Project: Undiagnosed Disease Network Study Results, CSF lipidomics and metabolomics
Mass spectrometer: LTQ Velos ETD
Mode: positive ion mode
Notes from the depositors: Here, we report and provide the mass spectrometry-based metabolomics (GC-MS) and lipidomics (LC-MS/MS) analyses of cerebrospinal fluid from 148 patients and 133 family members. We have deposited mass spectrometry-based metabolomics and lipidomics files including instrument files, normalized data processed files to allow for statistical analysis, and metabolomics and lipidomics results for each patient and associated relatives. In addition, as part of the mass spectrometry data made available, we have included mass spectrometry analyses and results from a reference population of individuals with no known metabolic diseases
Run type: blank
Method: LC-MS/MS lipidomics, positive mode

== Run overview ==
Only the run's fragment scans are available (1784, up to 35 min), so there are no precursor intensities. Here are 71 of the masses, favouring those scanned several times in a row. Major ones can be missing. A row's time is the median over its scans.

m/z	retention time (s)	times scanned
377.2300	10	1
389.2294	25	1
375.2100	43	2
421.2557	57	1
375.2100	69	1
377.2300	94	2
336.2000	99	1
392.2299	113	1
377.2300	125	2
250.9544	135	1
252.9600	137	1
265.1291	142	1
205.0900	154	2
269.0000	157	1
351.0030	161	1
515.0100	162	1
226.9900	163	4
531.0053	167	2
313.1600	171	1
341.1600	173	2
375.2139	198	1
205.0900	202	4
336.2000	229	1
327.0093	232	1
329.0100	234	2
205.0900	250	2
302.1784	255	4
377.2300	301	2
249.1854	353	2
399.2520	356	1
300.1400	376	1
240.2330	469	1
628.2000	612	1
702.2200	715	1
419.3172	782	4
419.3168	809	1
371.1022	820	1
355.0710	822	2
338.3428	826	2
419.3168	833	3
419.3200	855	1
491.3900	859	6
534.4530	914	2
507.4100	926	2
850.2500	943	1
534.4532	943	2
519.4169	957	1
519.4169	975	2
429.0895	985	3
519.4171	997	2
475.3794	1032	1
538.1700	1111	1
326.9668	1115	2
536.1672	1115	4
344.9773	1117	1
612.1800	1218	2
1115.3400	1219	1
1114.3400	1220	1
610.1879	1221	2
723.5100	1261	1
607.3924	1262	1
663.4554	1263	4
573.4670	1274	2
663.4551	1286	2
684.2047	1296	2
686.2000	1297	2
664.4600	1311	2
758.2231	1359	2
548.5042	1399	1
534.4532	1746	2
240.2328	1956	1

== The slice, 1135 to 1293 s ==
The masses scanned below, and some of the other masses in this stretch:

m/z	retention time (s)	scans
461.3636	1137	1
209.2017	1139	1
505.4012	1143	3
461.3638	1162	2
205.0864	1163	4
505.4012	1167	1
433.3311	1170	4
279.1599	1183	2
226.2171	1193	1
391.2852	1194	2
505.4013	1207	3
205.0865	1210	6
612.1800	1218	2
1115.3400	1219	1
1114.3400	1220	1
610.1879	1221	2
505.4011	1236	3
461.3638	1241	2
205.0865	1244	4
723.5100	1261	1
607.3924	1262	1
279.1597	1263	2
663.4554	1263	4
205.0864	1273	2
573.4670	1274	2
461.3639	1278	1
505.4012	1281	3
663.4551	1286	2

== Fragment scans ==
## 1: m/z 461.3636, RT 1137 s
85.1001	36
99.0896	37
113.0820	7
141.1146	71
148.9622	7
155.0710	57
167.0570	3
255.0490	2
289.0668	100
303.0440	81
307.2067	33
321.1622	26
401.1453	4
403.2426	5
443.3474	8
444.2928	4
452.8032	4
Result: Tentative composition C29H49O4+. A better scan would help confirm this. Much of the strong signal is not assigned to this ion.

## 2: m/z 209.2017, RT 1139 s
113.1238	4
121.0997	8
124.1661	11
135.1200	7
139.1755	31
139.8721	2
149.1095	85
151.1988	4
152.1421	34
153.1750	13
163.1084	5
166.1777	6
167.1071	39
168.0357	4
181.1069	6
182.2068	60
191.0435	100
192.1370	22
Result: Tentative composition C13H25N2+. A better scan would help confirm this.

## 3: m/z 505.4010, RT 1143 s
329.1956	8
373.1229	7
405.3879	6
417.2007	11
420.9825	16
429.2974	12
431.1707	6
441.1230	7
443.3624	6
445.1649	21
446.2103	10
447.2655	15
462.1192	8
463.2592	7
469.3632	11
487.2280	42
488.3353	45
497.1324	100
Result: Tentative composition C30H53N2O4+. A better scan would help confirm this. Much of the strong signal is not assigned to this ion.

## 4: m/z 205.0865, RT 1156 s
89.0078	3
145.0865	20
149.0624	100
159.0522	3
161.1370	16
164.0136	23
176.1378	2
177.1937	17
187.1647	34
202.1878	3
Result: Tentative composition C12H13O3+. A better scan would help confirm this. Much of the strong signal is not assigned to this ion.

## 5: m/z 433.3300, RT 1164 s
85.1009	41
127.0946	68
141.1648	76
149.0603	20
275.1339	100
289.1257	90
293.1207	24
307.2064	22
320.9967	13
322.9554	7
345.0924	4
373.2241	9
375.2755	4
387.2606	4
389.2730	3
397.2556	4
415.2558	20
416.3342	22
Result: By mass alone: 141.1648 C10H21+, 85.1009 C6H13+.

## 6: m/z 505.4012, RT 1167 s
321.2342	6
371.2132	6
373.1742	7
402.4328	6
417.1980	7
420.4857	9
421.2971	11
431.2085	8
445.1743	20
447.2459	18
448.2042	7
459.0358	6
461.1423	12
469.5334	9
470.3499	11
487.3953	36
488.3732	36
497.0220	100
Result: Tentative composition C30H53N2O4+.

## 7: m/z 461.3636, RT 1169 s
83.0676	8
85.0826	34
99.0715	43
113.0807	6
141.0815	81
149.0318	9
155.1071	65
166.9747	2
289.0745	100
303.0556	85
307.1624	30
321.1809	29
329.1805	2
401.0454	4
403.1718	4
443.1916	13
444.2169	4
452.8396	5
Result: The ion is C29H49O4+. A better scan would help confirm this. Much of the strong signal is not assigned to this ion.

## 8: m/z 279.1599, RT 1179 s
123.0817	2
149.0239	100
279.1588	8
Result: Ion C16H23O4+, likely [M+H]+ of C16H22O4; structure open.
Peak assignments:
  149.0239 = C8H5O3+ (loss of C8H18O)
  279.1588 = precursor
Structure candidates for C16H22O4 [M+H]+, most likely first:
  Dibutyl phthalate, CCCCOC(=O)c1ccccc1C(=O)OCCCC 0.26
  Octyl hydrogen phthalate, CCCCCCCCOC(=O)c1ccccc1C(=O)O 0.07
  Diisobutyl phthalate, CC(C)COC(=O)c1ccccc1C(=O)OCC(C)C 0.05
  none of these 0.62

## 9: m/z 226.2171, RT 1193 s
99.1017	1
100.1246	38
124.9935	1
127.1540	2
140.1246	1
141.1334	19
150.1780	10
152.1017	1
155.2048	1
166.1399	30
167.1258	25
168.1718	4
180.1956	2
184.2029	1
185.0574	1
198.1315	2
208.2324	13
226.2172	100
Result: Tentative composition C14H28NO+. A better scan would help confirm this.

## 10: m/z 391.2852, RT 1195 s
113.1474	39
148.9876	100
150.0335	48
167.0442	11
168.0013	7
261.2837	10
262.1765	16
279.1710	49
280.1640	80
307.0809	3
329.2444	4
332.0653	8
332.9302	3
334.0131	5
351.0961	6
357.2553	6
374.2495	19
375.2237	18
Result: Tentative composition C24H39O4+. A better scan would help confirm this. Much of the strong signal is not assigned to this ion.

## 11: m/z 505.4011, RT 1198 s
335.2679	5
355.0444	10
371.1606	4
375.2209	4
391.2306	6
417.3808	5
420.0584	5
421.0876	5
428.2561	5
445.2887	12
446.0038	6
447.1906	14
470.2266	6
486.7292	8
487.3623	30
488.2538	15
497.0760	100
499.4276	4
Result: Tentative composition C30H53N2O4+. A better scan would help confirm this.

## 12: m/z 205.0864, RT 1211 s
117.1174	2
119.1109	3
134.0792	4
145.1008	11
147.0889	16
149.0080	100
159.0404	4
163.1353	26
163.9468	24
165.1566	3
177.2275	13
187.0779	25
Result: Tentative composition C12H13O3+. A better scan would help confirm this. Much of the strong signal is not assigned to this ion.

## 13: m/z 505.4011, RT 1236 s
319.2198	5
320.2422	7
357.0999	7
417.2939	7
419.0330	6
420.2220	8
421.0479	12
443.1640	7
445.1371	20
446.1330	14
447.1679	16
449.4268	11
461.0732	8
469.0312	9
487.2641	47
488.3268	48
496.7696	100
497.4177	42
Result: Tentative composition C30H53N2O4+. A better scan would help confirm this. Much of the strong signal is not assigned to this ion.

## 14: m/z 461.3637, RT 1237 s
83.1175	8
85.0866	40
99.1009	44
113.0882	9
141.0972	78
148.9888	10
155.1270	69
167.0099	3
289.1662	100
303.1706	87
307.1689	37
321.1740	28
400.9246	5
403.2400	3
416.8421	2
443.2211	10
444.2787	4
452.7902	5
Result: The ion is C29H49O4+. A better scan would help confirm this. Much of the strong signal is not assigned to this ion.

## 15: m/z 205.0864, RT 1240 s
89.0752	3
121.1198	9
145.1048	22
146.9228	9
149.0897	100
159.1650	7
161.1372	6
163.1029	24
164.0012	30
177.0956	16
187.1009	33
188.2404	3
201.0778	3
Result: Tentative composition C12H13O3+. A better scan would help confirm this. Much of the strong signal is not assigned to this ion.

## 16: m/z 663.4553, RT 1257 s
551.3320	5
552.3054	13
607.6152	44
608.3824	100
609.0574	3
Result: The ion is C42H64O4P+. A better scan would help confirm this. Much of the strong signal is not assigned to this ion.

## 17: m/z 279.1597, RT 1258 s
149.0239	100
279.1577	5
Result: Ion C16H23O4+, likely [M+H]+ of C16H22O4; structure open. A better scan would help confirm this.
Peak assignments:
  149.0239 = C8H5O3+ (loss of C8H18O)
  279.1577 = precursor
Structure candidates for C16H22O4 [M+H]+, most likely first:
  Dibutyl phthalate, CCCCOC(=O)c1ccccc1C(=O)OCCCC 0.31
  Octyl hydrogen phthalate, CCCCCCCCOC(=O)c1ccccc1C(=O)O 0.04
  Diisobutyl phthalate, CC(C)COC(=O)c1ccccc1C(=O)OCC(C)C 0.04
  none of these 0.61

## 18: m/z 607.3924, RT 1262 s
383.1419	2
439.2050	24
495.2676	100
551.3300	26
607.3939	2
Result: Ion C38H56O4P+, likely [M+H]+ of C38H55O4P; structure open. Likely class: Organic phosphoric acids and derivatives.
Peak assignments:
  439.2050 = C26H32O4P+ (loss of C12H24)
  495.2676 = C30H40O4P+ (loss of C8H16)
  551.3300 = C34H48O4P+ (loss of C4H8)
  607.3939 = precursor
Structure candidates for C38H55O4P [M+H]+, most likely first:
  CC(C)(C)c1ccc(OP(=O)(Oc2ccc(C(C)(C)C)cc2C(C)(C)C)Oc2ccc(C(C)(C)C)cc2C(C)(C)C)cc1 (in silico) 0.16
  (2-tert-butylphenyl) bis(2,4-ditert-butylphenyl) phosphate, CC(C)(C)c1ccc(OP(=O)(Oc2ccccc2C(C)(C)C)Oc2ccc(C(C)(C)C)cc2C(C)(C)C)c(C(C)(C)C)c1 0.04
  none of these 0.80

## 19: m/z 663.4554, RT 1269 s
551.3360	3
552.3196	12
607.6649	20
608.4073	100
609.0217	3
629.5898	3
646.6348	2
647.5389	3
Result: The ion is C42H64O4P+. A better scan would help confirm this. Much of the strong signal is not assigned to this ion.

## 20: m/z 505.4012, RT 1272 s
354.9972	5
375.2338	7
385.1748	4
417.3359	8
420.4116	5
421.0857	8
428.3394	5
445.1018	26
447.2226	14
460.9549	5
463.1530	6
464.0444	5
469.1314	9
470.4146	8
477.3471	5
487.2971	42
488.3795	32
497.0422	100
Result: Tentative composition C30H53N2O4+. A better scan would help confirm this.

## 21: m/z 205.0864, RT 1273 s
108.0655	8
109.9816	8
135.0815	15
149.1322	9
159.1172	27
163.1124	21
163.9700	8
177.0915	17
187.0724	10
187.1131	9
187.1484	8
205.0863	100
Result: Tentative composition C12H13O3+. A better scan would help confirm this.

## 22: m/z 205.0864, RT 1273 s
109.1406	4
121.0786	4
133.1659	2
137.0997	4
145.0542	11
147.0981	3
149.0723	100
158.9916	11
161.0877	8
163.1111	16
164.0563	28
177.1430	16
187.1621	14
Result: Tentative composition C12H13O3+. A better scan would help confirm this. Much of the strong signal is not assigned to this ion.

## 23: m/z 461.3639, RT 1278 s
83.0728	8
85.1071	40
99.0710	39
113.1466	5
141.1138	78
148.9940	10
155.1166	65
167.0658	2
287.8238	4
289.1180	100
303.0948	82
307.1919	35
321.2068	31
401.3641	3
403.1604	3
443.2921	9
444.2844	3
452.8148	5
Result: Tentative composition C29H49O4+. A better scan would help confirm this. Much of the strong signal is not assigned to this ion.

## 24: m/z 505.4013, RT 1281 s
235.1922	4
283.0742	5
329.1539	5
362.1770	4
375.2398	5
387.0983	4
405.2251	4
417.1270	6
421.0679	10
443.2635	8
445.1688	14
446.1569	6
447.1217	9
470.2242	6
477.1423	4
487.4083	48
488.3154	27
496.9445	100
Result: Tentative composition C30H53N2O4+. A better scan would help confirm this. Much of the strong signal is not assigned to this ion.

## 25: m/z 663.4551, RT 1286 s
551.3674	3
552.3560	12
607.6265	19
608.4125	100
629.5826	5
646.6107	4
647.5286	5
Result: [M+H]+ of C42H63O4P, probably Tris(2,4-di-tert-butylphenyl)phosphate, CC(C)(C)c1ccc(OP(=O)(Oc2ccc(C(C)(C)C)cc2C(C)(C)C)Oc2ccc(C(C)(C)C)cc2C(C)(C)C)c(C(C)(C)C)c1. Likely class: Organic phosphoric acids and derivatives. A better scan would help confirm this.
Structure candidates for C42H63O4P [M+H]+, most likely first:
  Tris(2,4-di-tert-butylphenyl)phosphate, CC(C)(C)c1ccc(OP(=O)(Oc2ccc(C(C)(C)C)cc2C(C)(C)C)Oc2ccc(C(C)(C)C)cc2C(C)(C)C)c(C(C)(C)C)c1 0.77
  none of these 0.23

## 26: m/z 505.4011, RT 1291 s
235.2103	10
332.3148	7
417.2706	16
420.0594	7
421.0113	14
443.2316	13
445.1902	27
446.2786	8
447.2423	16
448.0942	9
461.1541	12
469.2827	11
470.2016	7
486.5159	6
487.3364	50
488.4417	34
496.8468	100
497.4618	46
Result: Tentative composition C30H53N2O4+. A better scan would help confirm this.

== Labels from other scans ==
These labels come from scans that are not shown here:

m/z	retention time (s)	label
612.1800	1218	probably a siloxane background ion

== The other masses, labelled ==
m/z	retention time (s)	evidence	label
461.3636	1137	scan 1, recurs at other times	tentatively C29H49O4+ (the spectrum may be mixed) (perhaps background, or a peak's tail)
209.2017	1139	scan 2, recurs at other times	tentatively C13H25N2+ (perhaps background, or a peak's tail)
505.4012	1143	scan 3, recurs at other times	tentatively C30H53N2O4+ (the spectrum may be mixed) (perhaps background, or a peak's tail)
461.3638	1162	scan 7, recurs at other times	probably C29H49O4+ (the spectrum may be mixed) (perhaps background, or a peak's tail)
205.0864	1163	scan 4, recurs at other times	tentatively C12H13O3+ (the spectrum may be mixed) (perhaps background, or a peak's tail)
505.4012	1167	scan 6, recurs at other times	tentatively C30H53N2O4+ (perhaps background, or a peak's tail)
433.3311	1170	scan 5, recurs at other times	unlabelled (perhaps background, or a peak's tail)
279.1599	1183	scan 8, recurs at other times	probably C16H22O4 [M+H]+ (perhaps background, or a peak's tail)
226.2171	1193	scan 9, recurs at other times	tentatively C14H28NO+ (perhaps background, or a peak's tail)
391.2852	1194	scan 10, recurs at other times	tentatively C24H39O4+ (the spectrum may be mixed) (perhaps background, or a peak's tail)
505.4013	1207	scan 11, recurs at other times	tentatively C30H53N2O4+ (perhaps background, or a peak's tail)
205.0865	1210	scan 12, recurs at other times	tentatively C12H13O3+ (the spectrum may be mixed) (perhaps background, or a peak's tail)
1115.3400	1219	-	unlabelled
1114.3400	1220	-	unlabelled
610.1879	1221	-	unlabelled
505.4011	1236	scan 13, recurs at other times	tentatively C30H53N2O4+ (the spectrum may be mixed) (perhaps background, or a peak's tail)
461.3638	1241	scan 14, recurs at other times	probably C29H49O4+ (the spectrum may be mixed) (perhaps background, or a peak's tail)
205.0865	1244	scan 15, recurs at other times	tentatively C12H13O3+ (the spectrum may be mixed) (perhaps background, or a peak's tail)
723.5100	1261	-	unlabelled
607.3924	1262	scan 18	probably C38H55O4P [M+H]+
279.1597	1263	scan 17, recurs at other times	probably C16H22O4 [M+H]+ (perhaps background, or a peak's tail)
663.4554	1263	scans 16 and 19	probably C42H64O4P+ (the spectrum may be mixed)
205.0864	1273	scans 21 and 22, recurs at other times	tentatively C12H13O3+ (perhaps background, or a peak's tail)
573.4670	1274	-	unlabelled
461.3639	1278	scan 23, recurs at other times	tentatively C29H49O4+ (the spectrum may be mixed) (perhaps background, or a peak's tail)
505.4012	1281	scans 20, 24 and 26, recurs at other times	tentatively C30H53N2O4+ (perhaps background, or a peak's tail)
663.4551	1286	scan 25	likely Tris(2,4-di-tert-butylphenyl)phosphate, C42H63O4P [M+H]+, usually a lab contaminant